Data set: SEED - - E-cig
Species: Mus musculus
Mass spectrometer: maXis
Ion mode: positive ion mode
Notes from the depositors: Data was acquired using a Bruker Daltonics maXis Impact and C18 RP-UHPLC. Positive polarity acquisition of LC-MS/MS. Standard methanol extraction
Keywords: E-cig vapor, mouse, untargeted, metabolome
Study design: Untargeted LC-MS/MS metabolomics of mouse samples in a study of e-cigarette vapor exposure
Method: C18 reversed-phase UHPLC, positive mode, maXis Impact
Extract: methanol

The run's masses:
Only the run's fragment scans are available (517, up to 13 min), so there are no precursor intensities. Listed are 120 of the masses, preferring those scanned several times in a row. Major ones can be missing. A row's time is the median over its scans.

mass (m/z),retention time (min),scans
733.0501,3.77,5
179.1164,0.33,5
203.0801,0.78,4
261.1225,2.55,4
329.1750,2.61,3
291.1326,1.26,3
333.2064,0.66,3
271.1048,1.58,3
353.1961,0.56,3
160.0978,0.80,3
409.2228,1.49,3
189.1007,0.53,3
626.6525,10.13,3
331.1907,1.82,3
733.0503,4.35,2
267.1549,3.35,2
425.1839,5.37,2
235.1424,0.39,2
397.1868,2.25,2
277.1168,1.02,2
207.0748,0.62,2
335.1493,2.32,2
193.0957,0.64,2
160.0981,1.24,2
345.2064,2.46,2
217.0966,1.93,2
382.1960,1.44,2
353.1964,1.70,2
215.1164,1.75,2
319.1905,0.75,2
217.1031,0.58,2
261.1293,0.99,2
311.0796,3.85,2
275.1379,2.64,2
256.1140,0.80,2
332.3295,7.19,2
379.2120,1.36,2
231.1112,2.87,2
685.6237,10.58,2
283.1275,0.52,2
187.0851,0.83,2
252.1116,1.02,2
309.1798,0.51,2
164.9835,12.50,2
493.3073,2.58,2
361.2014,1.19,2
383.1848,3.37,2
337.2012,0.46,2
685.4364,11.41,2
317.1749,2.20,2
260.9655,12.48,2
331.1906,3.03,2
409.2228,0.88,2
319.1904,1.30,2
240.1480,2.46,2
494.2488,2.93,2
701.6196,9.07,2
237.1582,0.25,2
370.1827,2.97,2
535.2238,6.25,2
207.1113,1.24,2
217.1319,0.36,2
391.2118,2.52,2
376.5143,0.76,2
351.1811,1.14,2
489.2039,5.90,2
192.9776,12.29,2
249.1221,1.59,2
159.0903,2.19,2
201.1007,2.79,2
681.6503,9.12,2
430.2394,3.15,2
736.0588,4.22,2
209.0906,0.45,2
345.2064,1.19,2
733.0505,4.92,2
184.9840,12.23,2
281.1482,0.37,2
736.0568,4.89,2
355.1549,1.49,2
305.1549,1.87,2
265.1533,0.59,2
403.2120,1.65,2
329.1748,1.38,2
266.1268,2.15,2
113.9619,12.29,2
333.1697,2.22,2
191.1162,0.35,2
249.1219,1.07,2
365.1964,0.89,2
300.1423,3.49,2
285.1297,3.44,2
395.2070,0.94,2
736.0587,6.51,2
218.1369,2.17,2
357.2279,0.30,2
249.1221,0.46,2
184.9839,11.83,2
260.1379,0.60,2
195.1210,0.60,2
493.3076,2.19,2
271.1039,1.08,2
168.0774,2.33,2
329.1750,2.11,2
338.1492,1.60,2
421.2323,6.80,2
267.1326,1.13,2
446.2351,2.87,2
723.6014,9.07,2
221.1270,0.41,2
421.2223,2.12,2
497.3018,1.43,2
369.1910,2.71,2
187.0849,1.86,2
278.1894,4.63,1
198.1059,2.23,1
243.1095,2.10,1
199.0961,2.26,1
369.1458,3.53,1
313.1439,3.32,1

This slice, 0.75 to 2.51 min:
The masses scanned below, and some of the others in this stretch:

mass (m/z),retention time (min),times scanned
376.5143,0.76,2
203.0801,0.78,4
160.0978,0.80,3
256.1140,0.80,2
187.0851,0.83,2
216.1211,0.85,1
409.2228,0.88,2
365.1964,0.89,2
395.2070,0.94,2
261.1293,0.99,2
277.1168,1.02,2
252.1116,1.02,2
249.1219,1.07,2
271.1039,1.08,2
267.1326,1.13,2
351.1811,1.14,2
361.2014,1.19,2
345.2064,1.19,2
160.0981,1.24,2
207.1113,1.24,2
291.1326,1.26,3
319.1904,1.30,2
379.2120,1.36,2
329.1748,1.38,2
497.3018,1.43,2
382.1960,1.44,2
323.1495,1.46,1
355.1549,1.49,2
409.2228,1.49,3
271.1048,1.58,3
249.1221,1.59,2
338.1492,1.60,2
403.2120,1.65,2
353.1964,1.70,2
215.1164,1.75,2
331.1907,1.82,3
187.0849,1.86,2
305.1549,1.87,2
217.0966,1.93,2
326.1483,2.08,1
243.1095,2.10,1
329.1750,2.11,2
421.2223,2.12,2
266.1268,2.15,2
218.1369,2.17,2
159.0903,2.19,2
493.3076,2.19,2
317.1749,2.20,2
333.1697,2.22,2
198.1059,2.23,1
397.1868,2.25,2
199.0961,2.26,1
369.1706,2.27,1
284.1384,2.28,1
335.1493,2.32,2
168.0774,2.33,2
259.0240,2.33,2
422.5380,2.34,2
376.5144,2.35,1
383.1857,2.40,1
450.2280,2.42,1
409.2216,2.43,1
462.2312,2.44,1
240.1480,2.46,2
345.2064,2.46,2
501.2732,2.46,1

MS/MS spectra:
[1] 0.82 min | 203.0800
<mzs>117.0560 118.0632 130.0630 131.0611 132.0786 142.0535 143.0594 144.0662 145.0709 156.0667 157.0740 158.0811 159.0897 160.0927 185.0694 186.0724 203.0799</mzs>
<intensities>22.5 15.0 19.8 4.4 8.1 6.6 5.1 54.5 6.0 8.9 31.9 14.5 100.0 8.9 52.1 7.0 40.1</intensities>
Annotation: Best ion formula, uncertain: C11H11N2O2+. A better scan would help confirm this.
Peak assignments: 117.0560 = C8H7N+•; 118.0632 = C8H8N+ (C3H3NO2 lost); 143.0594 = C9H7N2+ (C2H4O2 lost); 144.0662 = C9H8N2+•; 157.0740 = C10H9N2+ (CH2O2 lost); 158.0811 = C10H10N2+•; 185.0694 = C11H9N2O+ (H2O lost); 203.0799 = precursor

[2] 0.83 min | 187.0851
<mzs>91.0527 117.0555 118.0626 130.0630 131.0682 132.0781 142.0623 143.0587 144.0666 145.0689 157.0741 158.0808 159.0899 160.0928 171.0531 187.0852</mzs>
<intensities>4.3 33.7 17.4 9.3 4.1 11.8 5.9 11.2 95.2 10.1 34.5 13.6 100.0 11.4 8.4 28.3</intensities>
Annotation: C11H11N2O+; most likely C11H10N2O as [M+H]+. No structure assigned.
Possible structures for C11H10N2O [M+H]+ (probability): 1-methyl-5-pyridin-3-ylpyrrole-2-carbaldehyde, Cn1c(C=O)ccc1-c1cccnc1, p=0.27; none of these, p=0.73
Peak assignments: 91.0527 = C7H7+ (C4H4N2O lost); 117.0555 = C8H7N+•; 143.0587 = C9H7N2+ (C2H4O lost); 144.0666 = C9H8N2+•; 157.0741 = C10H9N2+ (CH2O lost); 171.0531 = C10H7N2O+ (CH4 lost); 187.0852 = precursor

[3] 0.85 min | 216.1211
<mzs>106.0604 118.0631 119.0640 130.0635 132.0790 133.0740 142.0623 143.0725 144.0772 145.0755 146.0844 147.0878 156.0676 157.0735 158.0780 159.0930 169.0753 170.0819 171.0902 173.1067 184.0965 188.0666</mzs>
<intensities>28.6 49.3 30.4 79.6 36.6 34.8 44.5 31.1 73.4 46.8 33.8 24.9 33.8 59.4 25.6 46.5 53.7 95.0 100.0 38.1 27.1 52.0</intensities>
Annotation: By mass alone: 133.0740 C8H9N2+. Formula: undetermined. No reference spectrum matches.

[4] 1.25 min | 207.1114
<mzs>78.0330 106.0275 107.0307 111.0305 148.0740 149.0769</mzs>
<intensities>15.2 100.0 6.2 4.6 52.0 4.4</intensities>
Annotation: C11H15N2O2+; most likely C11H14N2O2 as [M+H]+. No structure assigned.
Possible structures for C11H14N2O2 [M+H]+ (probability): N-methyl-N-(4-oxo-4-pyridin-3-ylbutyl)formamide, CN(C=O)CCCC(=O)c1cccnc1, p=0.44; none of these, p=0.56
Peak assignments: 78.0330 = C5H4N+; 106.0275 = C6H4NO+; 148.0740 = C9H10NO+ (C2H5NO lost)

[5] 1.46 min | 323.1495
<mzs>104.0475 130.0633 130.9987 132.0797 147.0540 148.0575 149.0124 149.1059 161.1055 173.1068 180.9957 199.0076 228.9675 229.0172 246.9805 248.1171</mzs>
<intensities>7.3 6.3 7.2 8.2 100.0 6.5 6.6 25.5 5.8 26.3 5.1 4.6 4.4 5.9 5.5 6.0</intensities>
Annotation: By mass alone: 161.1055 C10H13N2+, 149.1059 C9H13N2+. Formula: undetermined. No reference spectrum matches.

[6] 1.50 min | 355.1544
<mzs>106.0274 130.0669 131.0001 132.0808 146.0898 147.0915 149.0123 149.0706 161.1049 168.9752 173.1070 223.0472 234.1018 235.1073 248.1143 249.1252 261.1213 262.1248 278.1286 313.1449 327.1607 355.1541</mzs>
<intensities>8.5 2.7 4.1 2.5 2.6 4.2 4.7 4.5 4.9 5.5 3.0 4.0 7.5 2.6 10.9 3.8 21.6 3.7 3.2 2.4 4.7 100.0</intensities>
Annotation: Precursor loses C2H2O to 313.1449. By mass alone: 161.1049 C10H13N2+. Formula: undetermined. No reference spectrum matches.

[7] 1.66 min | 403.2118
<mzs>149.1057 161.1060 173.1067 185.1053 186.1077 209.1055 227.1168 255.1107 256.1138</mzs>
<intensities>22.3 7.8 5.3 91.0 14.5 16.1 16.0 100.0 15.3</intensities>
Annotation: By mass alone: 161.1060 C10H13N2+, 149.1057 C9H13N2+. Formula: undetermined. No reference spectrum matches.

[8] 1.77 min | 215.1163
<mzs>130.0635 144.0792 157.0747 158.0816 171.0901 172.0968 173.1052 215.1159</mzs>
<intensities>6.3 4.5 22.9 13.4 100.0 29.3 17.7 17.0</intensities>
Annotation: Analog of Harmine (COc1ccc2c(c1)[nH]c1c(C)nccc12); mass difference +2.0157, +H2. Ion C13H15N2O+, neutral C13H14N2O. Probably two more hydrogens (a reduced form); the site is not known. The formula is firmer than the structure.
Peak assignments: 144.0792 = C10H10N+ (C3H5NO lost); 157.0747 = C10H9N2+ (C3H6O lost); 158.0816 = C10H10N2+•; 172.0968 = C11H12N2+•; 173.1052 = C11H13N2+ (C2H2O lost); 215.1159 = precursor

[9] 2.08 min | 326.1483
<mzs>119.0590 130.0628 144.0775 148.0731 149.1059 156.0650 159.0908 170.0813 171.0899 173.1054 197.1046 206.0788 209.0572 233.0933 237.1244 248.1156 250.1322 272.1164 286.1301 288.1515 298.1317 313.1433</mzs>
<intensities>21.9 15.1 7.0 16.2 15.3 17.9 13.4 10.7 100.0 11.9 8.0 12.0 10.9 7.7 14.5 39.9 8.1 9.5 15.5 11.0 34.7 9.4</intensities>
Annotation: By mass alone: 173.1054 C11H13N2+, 149.1059 C9H13N2+, 119.0590 C7H7N2+. Formula: undetermined. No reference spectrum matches.

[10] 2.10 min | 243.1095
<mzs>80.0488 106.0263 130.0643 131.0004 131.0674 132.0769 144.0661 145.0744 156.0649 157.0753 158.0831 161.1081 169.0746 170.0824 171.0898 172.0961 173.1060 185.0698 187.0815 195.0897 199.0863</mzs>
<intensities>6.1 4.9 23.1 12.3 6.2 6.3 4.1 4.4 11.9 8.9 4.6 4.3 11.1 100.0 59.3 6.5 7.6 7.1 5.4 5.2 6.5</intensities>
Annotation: By mass alone: 169.0746 C11H9N2+, 80.0488 C5H6N+. Candidate ion formulas, none certain: C14H15N2O2+ 0.21. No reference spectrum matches.

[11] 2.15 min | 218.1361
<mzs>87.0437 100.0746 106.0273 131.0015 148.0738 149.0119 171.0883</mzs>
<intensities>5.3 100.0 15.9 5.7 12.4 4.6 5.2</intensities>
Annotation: The ion is C10H20NO4+.
Peak assignments: 87.0437 = C4H7O2+; 100.0746 = C5H10NO+; 106.0273 = C6H4NO+; 148.0738 = C9H10NO+

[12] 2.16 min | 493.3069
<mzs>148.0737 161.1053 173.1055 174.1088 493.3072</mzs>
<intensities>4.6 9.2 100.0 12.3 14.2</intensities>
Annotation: By mass alone: 173.1055 C11H13N2+, 161.1053 C10H13N2+. Formula: undetermined. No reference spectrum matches.

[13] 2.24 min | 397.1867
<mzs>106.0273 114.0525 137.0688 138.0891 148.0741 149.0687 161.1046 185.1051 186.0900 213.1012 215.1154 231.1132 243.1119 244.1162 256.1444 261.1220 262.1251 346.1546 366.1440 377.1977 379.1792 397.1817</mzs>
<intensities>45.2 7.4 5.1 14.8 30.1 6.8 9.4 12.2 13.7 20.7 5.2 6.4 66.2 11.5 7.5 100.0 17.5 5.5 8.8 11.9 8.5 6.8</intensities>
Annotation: Formula: undetermined. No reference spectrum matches.

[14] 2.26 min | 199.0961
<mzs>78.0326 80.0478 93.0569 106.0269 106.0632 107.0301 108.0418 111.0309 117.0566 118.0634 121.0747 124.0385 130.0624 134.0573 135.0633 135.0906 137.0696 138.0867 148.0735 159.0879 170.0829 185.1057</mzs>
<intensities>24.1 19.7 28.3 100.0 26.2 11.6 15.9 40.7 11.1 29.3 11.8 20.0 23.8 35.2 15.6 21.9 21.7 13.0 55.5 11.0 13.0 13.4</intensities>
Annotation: By mass alone: 148.0735 C9H10NO+, 135.0906 C8H11N2+, 121.0747 C7H9N2+, 118.0634 C8H8N+, 78.0326 C5H4N+. Formula: undetermined. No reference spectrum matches.

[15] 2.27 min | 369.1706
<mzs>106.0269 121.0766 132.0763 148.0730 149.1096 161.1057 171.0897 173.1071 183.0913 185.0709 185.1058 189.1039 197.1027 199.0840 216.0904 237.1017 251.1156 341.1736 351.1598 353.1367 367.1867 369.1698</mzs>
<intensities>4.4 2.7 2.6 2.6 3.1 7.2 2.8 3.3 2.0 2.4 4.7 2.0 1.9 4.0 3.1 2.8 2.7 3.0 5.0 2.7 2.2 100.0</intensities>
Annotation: Precursor loses H2O to 351.1598. By mass alone: 161.1057 C10H13N2+. Formula: undetermined. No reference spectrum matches.

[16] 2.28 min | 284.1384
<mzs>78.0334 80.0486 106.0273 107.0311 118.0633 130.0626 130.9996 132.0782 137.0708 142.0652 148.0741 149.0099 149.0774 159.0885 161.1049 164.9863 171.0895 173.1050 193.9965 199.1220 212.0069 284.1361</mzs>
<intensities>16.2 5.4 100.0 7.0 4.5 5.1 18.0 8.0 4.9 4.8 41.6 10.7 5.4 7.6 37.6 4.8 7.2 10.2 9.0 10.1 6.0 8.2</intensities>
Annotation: By mass alone: 173.1050 C11H13N2+, 80.0486 C5H6N+, 78.0334 C5H4N+. Formula: undetermined. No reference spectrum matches.

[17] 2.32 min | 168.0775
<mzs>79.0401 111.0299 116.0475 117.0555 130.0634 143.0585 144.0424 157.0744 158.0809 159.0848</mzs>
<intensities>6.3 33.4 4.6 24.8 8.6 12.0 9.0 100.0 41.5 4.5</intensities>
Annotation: Formula: undetermined. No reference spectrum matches.

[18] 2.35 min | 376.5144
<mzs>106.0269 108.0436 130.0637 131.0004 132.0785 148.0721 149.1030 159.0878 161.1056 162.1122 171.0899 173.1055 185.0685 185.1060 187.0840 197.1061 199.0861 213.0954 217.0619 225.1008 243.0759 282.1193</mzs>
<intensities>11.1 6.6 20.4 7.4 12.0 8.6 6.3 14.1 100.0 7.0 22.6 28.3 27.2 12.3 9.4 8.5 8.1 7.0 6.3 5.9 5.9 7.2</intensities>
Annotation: By mass alone: 173.1055 C11H13N2+, 161.1056 C10H13N2+, 108.0436 C6H6NO+. Formula: undetermined. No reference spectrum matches.

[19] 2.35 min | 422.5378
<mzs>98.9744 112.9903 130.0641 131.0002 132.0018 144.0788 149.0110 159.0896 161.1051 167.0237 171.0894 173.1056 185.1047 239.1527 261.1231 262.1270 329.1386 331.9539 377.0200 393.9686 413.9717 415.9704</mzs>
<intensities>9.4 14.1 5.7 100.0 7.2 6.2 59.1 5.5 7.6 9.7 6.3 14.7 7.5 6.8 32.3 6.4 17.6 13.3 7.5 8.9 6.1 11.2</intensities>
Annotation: By mass alone: 173.1056 C11H13N2+, 161.1051 C10H13N2+, 144.0788 C10H10N+. Formula: undetermined. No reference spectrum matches.

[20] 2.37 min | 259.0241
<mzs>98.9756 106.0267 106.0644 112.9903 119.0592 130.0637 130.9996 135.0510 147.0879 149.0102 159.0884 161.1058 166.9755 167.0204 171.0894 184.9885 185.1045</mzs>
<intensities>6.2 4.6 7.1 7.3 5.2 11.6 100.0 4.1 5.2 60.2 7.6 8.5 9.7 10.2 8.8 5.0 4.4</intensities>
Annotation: Reads as metal adduct ion.

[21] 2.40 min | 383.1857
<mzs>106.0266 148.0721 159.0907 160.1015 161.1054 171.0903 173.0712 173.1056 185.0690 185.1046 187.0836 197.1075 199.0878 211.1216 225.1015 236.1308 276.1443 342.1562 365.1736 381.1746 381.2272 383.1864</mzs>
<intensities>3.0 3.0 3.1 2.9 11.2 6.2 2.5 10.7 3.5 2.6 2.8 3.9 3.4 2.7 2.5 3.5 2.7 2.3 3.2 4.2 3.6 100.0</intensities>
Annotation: By mass alone: 173.1056 C11H13N2+, 161.1054 C10H13N2+. Formula: undetermined. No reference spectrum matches.

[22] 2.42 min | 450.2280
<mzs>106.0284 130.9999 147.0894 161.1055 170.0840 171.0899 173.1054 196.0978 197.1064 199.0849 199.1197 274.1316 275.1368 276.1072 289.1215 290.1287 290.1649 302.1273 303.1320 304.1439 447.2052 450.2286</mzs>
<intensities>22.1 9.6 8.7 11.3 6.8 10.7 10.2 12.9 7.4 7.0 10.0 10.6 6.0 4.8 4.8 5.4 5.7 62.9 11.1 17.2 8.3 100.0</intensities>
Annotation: By mass alone: 173.1054 C11H13N2+, 161.1055 C10H13N2+, 147.0894 C9H11N2+. Formula: undetermined. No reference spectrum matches.

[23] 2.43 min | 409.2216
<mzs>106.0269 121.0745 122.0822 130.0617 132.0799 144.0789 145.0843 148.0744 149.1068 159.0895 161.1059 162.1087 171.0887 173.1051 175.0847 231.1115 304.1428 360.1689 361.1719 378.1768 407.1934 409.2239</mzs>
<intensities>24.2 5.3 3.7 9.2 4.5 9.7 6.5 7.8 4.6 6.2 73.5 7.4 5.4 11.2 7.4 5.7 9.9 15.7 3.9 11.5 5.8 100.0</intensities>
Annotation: By mass alone: 173.1051 C11H13N2+, 161.1059 C10H13N2+, 145.0843 C7H13O3+, 144.0789 C10H10N+, 121.0745 C7H9N2+. Formula: undetermined. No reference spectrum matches.

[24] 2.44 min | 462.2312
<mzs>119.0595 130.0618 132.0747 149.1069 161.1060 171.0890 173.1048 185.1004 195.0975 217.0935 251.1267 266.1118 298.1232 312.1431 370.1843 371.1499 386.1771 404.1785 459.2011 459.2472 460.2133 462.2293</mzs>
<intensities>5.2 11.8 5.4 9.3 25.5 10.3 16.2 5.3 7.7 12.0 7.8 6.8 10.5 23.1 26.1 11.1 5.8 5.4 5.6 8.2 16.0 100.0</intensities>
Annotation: By mass alone: 173.1048 C11H13N2+, 161.1060 C10H13N2+, 119.0595 C7H7N2+. Formula: undetermined. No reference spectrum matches.

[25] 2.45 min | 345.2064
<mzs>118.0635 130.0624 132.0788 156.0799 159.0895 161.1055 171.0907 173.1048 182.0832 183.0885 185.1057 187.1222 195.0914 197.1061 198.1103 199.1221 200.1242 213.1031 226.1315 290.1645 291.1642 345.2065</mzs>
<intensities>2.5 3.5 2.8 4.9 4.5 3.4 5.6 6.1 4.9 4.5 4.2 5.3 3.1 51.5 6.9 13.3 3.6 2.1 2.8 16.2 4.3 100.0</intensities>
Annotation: Likely calcium adduct ion: CaC18H31N3O+.

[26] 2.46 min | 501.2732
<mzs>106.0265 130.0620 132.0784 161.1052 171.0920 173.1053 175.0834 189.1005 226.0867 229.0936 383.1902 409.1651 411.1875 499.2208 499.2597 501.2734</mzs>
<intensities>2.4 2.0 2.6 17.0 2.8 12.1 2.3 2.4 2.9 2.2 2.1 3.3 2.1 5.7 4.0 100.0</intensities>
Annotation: By mass alone: 173.1053 C11H13N2+, 161.1052 C10H13N2+. Formula: undetermined. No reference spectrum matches.

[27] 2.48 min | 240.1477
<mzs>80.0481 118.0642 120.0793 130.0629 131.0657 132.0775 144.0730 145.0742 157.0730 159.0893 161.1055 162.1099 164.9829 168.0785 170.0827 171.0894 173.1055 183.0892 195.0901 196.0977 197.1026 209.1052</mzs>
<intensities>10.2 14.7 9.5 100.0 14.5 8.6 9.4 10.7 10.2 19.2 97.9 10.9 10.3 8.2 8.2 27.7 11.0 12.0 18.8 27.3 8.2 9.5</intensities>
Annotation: C15H18N3+; most likely C15H17N3 as [M+H]+. No structure assigned.
Peak assignments: 80.0481 = C5H6N+; 118.0642 = C8H8N+; 120.0793 = C8H10N+; 145.0742 = C9H9N2+ (C6H9N lost); 161.1055 = C10H13N2+ (C5H5N lost); 168.0785 = C12H10N+ (C3H8N2 lost); 173.1055 = C11H13N2+ (C4H5N lost); 183.0892 = C12H11N2+ (C3H7N lost); 195.0901 = C13H11N2+ (C2H7N lost); 196.0977 = C13H12N2+•; 209.1052 = C14H13N2+ (CH5N lost)

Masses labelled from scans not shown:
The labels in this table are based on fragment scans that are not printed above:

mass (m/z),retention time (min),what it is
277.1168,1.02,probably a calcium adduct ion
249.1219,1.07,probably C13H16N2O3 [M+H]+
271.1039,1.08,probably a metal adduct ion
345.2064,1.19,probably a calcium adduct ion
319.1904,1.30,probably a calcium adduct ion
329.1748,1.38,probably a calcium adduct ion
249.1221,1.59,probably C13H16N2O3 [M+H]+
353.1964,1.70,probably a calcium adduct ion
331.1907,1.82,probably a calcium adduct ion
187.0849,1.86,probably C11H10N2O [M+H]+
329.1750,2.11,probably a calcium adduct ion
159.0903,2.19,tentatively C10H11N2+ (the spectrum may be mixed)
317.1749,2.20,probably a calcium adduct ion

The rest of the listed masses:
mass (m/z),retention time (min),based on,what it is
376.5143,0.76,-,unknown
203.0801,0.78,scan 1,tentatively C11H11N2O2+
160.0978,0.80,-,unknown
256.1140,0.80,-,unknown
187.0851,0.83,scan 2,probably C11H10N2O [M+H]+
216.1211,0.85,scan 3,unknown
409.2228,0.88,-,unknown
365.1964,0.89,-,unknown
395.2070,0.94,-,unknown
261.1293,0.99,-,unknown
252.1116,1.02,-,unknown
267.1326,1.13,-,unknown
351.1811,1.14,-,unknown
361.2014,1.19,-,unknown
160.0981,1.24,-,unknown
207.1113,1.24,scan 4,probably C11H14N2O2 [M+H]+
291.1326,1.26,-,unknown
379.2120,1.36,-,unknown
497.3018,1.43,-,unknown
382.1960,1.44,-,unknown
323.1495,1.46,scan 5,unknown
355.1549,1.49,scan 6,unknown
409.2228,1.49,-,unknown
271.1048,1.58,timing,probably [M+Na]+ of the molecule that gives 249.1221 (C13H16N2O3)
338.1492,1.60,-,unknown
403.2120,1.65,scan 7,unknown
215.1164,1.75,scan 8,C13H15N2O+
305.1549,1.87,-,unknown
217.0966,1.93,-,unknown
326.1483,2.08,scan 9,unknown
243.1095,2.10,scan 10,unknown
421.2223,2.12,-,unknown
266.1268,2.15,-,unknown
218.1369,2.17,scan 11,C10H20NO4+
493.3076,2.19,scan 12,unknown
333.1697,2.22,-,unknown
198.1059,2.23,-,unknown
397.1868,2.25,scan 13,unknown
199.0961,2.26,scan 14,unknown
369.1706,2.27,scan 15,unknown
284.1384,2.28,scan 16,unknown
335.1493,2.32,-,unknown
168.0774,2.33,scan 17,unknown
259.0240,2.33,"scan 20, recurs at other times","probably a metal adduct ion (perhaps background, or a peak's tail)"
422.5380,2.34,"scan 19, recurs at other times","unknown (perhaps background, or a peak's tail)"
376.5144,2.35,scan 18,unknown
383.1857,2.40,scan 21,unknown
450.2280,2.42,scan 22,unknown
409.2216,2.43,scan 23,unknown
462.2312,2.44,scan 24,unknown
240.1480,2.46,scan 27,probably C15H17N3 [M+H]+
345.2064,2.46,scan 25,probably a calcium adduct ion
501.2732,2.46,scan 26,unknown

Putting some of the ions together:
- At 1.59 min, 2 masses probably come from one molecule, C13H16N2O3: 249.1221 [M+H]+ and 271.1048 [M+Na]+.